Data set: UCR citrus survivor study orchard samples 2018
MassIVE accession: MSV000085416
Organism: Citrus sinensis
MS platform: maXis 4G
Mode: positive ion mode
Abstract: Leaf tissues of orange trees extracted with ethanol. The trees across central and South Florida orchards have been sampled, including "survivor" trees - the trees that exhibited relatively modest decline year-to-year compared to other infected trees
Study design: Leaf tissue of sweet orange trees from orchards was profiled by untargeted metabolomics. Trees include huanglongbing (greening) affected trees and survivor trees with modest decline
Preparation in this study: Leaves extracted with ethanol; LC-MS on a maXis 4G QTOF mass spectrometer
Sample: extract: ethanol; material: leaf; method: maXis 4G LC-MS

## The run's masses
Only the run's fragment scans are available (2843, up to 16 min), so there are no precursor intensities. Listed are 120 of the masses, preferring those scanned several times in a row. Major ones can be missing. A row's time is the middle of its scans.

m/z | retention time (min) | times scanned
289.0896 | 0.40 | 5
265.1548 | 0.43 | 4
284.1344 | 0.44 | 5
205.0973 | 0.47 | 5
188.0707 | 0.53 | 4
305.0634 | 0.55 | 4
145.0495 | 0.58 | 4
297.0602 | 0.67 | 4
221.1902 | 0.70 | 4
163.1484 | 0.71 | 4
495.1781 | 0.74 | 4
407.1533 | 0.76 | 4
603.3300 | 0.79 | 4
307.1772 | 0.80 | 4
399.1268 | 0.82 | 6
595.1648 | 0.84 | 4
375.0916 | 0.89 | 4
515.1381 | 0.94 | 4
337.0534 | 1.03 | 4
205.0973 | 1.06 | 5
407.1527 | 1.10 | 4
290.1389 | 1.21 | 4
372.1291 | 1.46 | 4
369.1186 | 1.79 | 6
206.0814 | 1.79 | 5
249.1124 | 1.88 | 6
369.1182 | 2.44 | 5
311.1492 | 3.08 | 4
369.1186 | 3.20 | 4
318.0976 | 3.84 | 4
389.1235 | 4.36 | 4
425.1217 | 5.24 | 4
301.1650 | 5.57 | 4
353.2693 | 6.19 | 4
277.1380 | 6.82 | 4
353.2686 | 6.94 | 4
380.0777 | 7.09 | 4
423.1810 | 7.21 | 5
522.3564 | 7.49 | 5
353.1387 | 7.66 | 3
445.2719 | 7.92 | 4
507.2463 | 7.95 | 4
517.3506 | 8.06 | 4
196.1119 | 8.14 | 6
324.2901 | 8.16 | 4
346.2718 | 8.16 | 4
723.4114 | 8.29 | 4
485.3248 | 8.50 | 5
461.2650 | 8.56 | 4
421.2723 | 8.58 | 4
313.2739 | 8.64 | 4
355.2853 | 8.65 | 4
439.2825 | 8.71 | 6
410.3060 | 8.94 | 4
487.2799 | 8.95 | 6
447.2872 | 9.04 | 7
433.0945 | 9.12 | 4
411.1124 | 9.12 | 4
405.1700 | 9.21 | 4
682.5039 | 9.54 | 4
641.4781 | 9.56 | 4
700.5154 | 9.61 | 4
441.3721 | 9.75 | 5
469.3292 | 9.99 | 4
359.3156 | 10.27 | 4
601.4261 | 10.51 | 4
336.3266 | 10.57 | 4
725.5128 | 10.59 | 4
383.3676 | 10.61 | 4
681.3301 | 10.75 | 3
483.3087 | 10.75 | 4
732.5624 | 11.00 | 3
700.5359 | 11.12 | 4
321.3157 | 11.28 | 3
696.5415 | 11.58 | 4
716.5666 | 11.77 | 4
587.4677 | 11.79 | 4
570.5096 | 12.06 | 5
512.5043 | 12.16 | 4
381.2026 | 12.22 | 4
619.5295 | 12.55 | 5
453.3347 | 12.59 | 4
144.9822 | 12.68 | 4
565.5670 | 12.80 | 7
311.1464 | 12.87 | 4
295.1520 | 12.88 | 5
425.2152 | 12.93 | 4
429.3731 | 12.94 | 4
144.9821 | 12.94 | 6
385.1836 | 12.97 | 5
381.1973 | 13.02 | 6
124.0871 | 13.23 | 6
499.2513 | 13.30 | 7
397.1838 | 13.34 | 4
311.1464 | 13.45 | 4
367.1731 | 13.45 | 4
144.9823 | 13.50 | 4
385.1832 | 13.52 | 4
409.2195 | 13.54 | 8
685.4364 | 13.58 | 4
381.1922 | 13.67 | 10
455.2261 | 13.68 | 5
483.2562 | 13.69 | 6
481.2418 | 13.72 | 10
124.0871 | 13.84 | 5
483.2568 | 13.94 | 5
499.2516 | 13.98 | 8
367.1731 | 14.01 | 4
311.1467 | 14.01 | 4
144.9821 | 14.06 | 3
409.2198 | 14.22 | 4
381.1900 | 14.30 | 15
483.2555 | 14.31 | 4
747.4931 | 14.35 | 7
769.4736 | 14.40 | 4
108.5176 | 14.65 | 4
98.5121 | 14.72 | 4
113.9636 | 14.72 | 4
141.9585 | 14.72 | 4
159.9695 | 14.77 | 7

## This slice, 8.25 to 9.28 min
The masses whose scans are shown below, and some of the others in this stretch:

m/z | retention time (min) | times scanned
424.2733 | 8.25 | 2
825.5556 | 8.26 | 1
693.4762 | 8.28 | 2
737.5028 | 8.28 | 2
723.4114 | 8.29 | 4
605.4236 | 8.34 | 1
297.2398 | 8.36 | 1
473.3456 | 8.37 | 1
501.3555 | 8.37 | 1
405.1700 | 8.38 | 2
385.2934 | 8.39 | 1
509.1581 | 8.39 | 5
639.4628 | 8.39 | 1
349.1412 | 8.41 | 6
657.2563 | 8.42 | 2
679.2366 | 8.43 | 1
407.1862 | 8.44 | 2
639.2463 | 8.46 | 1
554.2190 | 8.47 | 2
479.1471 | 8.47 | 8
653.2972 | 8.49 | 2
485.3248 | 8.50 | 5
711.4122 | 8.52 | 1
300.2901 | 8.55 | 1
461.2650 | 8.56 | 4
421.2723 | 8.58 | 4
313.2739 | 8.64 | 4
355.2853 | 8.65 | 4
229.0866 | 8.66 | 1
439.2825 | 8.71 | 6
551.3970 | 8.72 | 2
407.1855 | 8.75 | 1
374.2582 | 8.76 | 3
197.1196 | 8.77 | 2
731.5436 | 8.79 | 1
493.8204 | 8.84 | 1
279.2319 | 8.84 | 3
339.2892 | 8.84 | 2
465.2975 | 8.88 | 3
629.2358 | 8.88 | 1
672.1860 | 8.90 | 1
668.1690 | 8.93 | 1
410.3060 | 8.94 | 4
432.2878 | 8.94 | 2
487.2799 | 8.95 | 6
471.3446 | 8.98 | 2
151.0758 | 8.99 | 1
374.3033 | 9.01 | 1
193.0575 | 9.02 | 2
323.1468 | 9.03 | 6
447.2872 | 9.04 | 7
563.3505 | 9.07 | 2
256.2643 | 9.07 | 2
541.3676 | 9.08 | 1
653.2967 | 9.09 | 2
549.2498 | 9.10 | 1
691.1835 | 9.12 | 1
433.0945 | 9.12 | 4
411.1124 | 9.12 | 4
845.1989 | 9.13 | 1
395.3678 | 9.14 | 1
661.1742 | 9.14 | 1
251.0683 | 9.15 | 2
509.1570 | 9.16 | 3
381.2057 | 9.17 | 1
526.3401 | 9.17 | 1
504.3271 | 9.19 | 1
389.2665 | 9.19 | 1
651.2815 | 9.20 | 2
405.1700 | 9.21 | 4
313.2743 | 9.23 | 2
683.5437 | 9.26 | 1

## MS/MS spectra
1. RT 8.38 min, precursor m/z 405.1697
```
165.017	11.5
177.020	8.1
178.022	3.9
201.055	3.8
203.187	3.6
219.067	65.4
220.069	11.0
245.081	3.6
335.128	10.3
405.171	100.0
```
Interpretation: The ion is C25H25O5+. This scan alone may not settle the call.

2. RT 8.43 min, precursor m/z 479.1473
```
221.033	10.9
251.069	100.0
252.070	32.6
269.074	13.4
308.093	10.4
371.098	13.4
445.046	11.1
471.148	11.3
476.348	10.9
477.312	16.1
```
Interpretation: Tentative composition C28H24NaO6+. This scan alone may not settle the call. Much of the strong signal is not assigned to this ion.

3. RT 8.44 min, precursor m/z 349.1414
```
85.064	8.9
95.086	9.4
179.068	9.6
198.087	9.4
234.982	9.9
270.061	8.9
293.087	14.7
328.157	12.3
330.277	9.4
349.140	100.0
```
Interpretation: Tentative composition C20H22NaO4+. This scan alone may not settle the call.

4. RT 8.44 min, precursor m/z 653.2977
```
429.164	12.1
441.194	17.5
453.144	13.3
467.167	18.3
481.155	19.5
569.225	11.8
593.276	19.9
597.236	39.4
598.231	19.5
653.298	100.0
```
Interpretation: Likely formula C37H40N4O7 ([M+H]+, ion C37H41N4O7+). Estimated probability 0.79.
Candidates for C37H40N4O7 [M+H]+, with the chance of each: Haplophytine, COc1c(C23CCN(C)C4(CCC(=O)N4c4c(O)cccc42)C3=O)cc2c(c1OC)N(C)C1C=CC34CCCN5CCC21C53OC(=O)C4 (0.20); COC(=O)c1cc2c(cc1C)c(C(=Nc1ccc(C(=O)N3CCN(CC(=O)OC(C)(C)C)CC3)cc1)c1ccccc1)c(O)n2C(C)=O (0.10); other (0.70)
Annotated peaks: 653.298 C37H41N4O7+ (precursor); 597.236 C33H33N4O7+ (C4H8 lost); 593.276 C35H37N4O5+ (C2H4O2 lost); 467.167 C24H25N3O7+•; 453.144 C27H21N2O5+

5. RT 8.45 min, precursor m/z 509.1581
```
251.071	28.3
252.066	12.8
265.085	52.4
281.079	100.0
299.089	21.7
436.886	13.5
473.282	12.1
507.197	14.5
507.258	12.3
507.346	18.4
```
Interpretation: Tentative composition C26H30KO8+. This scan alone may not settle the call. Estimated probability 0.79.
Annotated peaks: 299.089 C12H20KO6+; 281.079 C12H18KO5+; 265.085 C17H13O3+; 251.071 C16H11O3+

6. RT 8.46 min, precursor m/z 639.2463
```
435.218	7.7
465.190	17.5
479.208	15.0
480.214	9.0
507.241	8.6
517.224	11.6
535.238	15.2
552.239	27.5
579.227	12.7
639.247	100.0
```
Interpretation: Likely formula C35H34N4O8 ([M+H]+, ion C35H35N4O8+). Estimated probability 0.91. Likely class: Tetrapyrroles and derivatives.
Annotated peaks: 639.247 C35H35N4O8+ (precursor); 579.227 C33H31N4O6+ (C2H4O2 lost); 552.239 C34H34NO6+ (CHN3O2 lost)

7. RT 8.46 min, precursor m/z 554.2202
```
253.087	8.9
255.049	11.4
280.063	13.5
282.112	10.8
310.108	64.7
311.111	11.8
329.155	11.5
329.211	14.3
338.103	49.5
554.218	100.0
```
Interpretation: Unknown.

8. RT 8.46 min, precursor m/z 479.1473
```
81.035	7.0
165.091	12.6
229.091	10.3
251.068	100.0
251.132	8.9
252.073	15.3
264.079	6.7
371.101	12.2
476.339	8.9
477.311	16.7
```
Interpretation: Tentative composition C28H24NaO6+. This scan alone may not settle the call. Estimated probability 0.78.
Annotated peaks: 251.068 C14H12NaO3+; 165.091 C10H13O2+

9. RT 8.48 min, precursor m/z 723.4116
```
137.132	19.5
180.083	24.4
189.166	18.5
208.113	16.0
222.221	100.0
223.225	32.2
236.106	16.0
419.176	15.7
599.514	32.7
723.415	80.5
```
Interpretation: Fragments with one fitting formula: 137.132 C10H17+.

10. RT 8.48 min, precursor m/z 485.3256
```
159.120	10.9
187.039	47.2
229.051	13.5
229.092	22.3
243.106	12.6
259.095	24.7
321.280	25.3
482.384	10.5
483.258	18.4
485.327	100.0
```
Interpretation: Unknown.

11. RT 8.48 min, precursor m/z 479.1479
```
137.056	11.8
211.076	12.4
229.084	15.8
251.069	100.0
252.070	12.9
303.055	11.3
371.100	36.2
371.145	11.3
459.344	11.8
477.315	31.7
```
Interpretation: Tentative composition C28H24NaO6+. This scan alone may not settle the call.

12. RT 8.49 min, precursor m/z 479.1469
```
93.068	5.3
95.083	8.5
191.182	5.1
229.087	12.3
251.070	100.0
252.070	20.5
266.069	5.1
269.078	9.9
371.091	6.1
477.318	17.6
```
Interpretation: Tentative composition C28H24NaO6+. This scan alone may not settle the call. Estimated probability 0.78.
Annotated peaks: 371.091 C23H15O5+; 269.078 C14H14NaO4+; 251.070 C16H11O3+; 229.087 C14H13O3+

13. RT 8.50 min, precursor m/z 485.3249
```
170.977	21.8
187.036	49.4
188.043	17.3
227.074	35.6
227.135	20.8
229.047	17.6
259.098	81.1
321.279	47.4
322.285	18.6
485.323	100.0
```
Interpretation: Not annotated.

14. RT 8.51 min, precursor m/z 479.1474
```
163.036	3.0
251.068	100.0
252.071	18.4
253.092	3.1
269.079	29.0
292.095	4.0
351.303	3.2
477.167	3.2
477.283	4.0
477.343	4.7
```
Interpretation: Tentative composition C28H24NaO6+. This scan alone may not settle the call. Estimated probability 0.78.
Annotated peaks: 269.079 C14H14NaO4+; 251.068 C14H12NaO3+

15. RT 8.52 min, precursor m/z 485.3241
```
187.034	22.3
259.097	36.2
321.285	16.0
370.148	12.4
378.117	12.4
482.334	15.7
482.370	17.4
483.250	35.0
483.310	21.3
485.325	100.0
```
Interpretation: Not annotated.

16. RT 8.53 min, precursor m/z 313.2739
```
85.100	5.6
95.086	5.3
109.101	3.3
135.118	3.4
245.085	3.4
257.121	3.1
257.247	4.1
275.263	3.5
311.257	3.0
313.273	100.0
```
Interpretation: The ion is C19H37O3+.

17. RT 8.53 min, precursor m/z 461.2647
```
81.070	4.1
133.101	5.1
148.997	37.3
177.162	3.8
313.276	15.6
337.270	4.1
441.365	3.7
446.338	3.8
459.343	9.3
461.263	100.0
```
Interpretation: Tentative composition C21H43NaO7P+. Estimated probability 0.66.
Annotated peaks: 461.263 C21H43NaO7P+ (precursor); 337.270 C19H38NaO3+; 148.997 C2H7NaO4P+; 133.101 C10H13+; 81.070 C6H9+

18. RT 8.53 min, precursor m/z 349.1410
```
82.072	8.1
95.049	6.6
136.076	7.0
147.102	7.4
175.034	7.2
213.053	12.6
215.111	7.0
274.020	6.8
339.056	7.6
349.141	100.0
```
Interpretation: Tentative composition C20H22NaO4+. This scan alone may not settle the call.

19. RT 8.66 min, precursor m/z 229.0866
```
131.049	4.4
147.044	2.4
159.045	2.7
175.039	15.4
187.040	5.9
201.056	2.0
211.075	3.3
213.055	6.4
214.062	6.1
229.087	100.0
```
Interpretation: Tentative composition C14H13O3+. Possibly formed in the source. Estimated probability 0.83.
Annotated peaks: 229.087 C14H13O3+ (precursor); 214.062 C13H10O3+•; 213.055 C13H9O3+ (CH4 lost); 211.075 C14H11O2+ (H2O lost); 175.039 C10H7O3+ (C4H6 lost); 159.045 C10H7O2+ (C4H6O lost); 147.044 C9H7O2+ (C5H6O lost); 131.049 C9H7O+ (C5H6O2 lost)

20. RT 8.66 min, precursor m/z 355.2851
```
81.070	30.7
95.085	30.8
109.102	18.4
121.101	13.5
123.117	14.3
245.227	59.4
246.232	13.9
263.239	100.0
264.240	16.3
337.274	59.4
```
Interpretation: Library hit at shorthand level: MG 18:2 | C21H38O4 | [M+H]+.
Annotated peaks: 337.274 C21H37O3+ (H2O lost); 245.227 C18H29+; 123.117 C9H15+; 121.101 C9H13+; 109.102 C8H13+; 95.085 C7H11+; 81.070 C6H9+

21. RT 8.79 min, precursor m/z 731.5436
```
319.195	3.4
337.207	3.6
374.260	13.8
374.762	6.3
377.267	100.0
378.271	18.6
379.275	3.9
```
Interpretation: Tentatively the lipid MG 18:2 (C21H38O4, [2M+Na]+). Another ion of the same compound would help confirm this. Estimated probability 0.59.
Annotated peaks: 374.260 C27H34O+•

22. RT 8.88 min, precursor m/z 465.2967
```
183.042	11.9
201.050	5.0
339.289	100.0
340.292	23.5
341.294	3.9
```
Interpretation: Likely formula C23H45O7P ([M+H]+, ion C23H46O7P+). Estimated probability 0.99. Likely class: Glycerophospholipids.
Candidates for C23H45O7P [M+H]+, with the chance of each: CCCCCCCCC=CCCCCCCCC(=O)OCC(O)COP(=O)(O)OCC (0.48); CCCCCCCCC=CCCCCCCCC(=O)OCC(O)COP(=O)(OC)OC (0.19); other (0.33)
Annotated peaks: 339.289 C21H39O3+; 183.042 C5H12O5P+

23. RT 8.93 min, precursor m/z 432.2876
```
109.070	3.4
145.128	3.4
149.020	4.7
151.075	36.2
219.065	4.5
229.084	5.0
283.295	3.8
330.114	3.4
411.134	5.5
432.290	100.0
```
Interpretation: Unassigned.

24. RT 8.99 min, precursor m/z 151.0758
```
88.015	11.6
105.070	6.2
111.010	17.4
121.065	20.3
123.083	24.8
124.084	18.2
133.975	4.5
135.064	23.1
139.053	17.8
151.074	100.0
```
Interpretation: Tentative composition C9H11O2+.

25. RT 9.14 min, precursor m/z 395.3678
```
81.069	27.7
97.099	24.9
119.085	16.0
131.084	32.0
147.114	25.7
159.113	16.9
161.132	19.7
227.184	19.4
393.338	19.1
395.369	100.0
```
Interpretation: Tentative composition C29H47+. This spectrum alone may not be enough to confirm it. Much of the strong signal is not assigned to this ion.

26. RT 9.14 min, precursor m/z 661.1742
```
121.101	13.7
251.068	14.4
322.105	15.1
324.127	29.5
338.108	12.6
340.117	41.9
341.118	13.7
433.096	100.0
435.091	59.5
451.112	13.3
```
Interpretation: The ion is C29H34NaO16+. Estimated probability 0.97.
Annotated peaks: 340.117 C16H20O8+•; 322.105 C16H18O7+•; 251.068 C14H12NaO3+; 121.101 C9H13+

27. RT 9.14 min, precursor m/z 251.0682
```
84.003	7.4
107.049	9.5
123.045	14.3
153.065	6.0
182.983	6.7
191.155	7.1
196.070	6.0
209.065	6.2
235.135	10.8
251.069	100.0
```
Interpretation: The ion is C14H12NaO3+. Another ion of the same compound would help confirm this.

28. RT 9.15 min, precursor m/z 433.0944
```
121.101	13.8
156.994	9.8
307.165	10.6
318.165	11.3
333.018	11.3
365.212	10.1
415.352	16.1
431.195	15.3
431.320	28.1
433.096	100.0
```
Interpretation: Tentative composition C21H24Cl2NaO4+. This scan alone may not settle the call.

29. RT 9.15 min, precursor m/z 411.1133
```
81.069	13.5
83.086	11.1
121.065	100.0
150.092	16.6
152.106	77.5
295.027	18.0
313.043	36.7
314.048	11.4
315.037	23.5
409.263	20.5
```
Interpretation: The ion is C21H25Cl2O4+. This scan alone may not settle the call.

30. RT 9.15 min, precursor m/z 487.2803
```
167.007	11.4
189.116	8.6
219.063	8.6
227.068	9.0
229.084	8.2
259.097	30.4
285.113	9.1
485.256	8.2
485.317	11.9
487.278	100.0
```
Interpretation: This mass peaks at the same time as that of scan 22, and the two masses fit one molecule, C23H45O7P, as [M+H]+ there and [M+Na]+ here. That would make the ion C23H45NaO7P+.

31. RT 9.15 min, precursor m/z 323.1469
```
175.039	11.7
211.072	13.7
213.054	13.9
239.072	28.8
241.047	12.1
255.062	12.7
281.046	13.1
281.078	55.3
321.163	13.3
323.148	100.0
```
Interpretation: No confident match or formula.

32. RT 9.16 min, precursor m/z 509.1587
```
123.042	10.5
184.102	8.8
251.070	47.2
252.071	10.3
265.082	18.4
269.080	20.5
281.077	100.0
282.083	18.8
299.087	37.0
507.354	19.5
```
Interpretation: Tentative composition C29H26NaO7+. This scan alone may not settle the call.

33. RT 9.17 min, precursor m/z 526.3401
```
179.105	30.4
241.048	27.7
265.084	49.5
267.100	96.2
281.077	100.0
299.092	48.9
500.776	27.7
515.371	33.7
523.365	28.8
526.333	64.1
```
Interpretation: Unassigned.

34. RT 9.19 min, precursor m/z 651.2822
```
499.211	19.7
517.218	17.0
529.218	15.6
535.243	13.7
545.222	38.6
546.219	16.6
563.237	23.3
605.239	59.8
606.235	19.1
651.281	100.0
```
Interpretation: Tentative composition C37H39N4O7+. Estimated probability 0.60.
Annotated peaks: 651.281 C37H39N4O7+ (precursor); 606.235 C36H34N2O7+•; 605.239 C35H33N4O6+ (C2H6O lost); 545.222 C35H31NO5+•; 535.243 C30H35N2O7+

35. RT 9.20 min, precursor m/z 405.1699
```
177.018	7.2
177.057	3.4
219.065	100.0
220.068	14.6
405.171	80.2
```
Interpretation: Tentative composition C25H25O5+. This scan alone may not settle the call. Estimated probability 0.82.
Annotated peaks: 405.171 C25H25O5+ (precursor); 219.065 C12H11O4+; 177.018 C9H5O4+

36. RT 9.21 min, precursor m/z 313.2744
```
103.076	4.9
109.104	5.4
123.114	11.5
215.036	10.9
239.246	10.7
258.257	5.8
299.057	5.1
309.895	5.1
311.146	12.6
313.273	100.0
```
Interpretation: Tentative composition C19H37O3+.

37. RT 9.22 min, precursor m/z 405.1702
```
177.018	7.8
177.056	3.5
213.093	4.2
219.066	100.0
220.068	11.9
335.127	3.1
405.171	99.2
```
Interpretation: Tentative composition C25H25O5+. This scan alone may not settle the call. Estimated probability 0.82.
Annotated peaks: 405.171 C25H25O5+ (precursor); 219.066 C12H11O4+; 177.018 C9H5O4+

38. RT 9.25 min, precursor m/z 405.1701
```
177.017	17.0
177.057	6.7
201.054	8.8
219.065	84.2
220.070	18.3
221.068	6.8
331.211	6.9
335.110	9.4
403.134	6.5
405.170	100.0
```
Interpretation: Tentative composition C25H25O5+. Estimated probability 0.84.
Annotated peaks: 405.170 C25H25O5+ (precursor); 219.065 C12H11O4+; 201.054 C12H9O3+

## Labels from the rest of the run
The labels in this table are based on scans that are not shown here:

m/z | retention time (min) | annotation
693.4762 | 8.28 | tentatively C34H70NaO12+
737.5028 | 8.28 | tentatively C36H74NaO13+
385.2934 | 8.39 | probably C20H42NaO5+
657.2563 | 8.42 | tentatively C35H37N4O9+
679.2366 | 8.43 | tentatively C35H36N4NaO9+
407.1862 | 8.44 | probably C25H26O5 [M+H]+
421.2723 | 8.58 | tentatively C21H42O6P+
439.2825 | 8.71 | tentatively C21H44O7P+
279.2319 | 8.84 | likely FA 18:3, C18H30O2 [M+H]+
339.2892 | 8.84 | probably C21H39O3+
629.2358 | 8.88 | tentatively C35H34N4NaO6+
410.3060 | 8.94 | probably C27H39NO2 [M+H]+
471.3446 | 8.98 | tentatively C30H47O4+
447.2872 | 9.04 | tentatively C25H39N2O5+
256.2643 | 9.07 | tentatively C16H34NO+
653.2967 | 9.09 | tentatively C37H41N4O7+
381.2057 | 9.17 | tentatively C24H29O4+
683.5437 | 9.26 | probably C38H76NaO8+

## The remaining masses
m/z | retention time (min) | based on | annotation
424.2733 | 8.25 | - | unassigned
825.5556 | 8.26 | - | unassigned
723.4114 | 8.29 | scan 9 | unassigned
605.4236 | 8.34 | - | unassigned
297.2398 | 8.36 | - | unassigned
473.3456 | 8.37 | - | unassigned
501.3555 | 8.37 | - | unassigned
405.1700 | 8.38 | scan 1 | probably C25H25O5+
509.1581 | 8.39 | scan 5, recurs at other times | tentatively C26H30KO8+ (perhaps background, or a peak's tail)
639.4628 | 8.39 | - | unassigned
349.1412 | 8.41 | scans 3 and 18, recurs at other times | tentatively C20H22NaO4+ (perhaps background, or a peak's tail)
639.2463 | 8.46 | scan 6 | probably C35H34N4O8 [M+H]+
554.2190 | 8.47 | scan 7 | unassigned
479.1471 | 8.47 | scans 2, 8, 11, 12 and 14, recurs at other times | tentatively C28H24NaO6+ (the spectrum may be mixed) (perhaps background, or a peak's tail)
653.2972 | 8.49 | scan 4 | probably C37H40N4O7 [M+H]+
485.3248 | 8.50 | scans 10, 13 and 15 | unassigned
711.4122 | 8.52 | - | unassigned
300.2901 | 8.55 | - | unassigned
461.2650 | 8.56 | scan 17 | tentatively C21H43NaO7P+
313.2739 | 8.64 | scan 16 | probably C19H37O3+
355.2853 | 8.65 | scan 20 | putatively MG 18:2, C21H38O4 [M+H]+
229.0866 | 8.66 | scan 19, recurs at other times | tentatively C14H13O3+ (perhaps background, or a peak's tail)
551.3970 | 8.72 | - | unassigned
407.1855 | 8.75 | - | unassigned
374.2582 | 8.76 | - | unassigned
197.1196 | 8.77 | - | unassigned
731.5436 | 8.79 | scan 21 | tentatively MG 18:2, C21H38O4 [2M+Na]+
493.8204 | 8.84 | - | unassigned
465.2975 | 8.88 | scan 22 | probably C23H45O7P [M+H]+
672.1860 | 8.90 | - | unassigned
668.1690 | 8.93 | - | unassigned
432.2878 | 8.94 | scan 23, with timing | probably [M+Na]+ of the molecule that gives 410.3060 (C27H39NO2)
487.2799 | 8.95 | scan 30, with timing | probably [M+Na]+ of the molecule that gives 465.2975 (C23H45O7P)
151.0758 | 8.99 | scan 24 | tentatively C9H11O2+
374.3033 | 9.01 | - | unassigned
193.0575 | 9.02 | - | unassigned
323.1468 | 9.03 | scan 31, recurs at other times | unassigned (perhaps background, or a peak's tail)
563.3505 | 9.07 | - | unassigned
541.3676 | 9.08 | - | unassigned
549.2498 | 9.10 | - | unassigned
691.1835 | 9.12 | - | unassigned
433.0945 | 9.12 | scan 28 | tentatively C21H24Cl2NaO4+
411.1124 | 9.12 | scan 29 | probably C21H25Cl2O4+
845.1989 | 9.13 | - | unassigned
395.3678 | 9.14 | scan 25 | tentatively C29H47+ (the spectrum may be mixed)
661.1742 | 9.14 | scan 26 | C29H34NaO16+
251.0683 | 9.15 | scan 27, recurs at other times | probably C14H12NaO3+ (perhaps background, or a peak's tail)
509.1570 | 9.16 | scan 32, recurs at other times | tentatively C29H26NaO7+ (perhaps background, or a peak's tail)
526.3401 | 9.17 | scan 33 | unassigned
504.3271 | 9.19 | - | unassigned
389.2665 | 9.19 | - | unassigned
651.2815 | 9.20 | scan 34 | tentatively C37H39N4O7+
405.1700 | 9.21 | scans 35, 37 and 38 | tentatively C25H25O5+
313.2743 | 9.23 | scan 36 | tentatively C19H37O3+

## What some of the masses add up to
- At 8.88 min, 2 masses probably come from one molecule, C23H45O7P: 465.2975 [M+H]+ and 487.2799 [M+Na]+.
- At 8.94 min, 2 masses probably come from one molecule, C27H39NO2: 410.3060 [M+H]+ and 432.2878 [M+Na]+.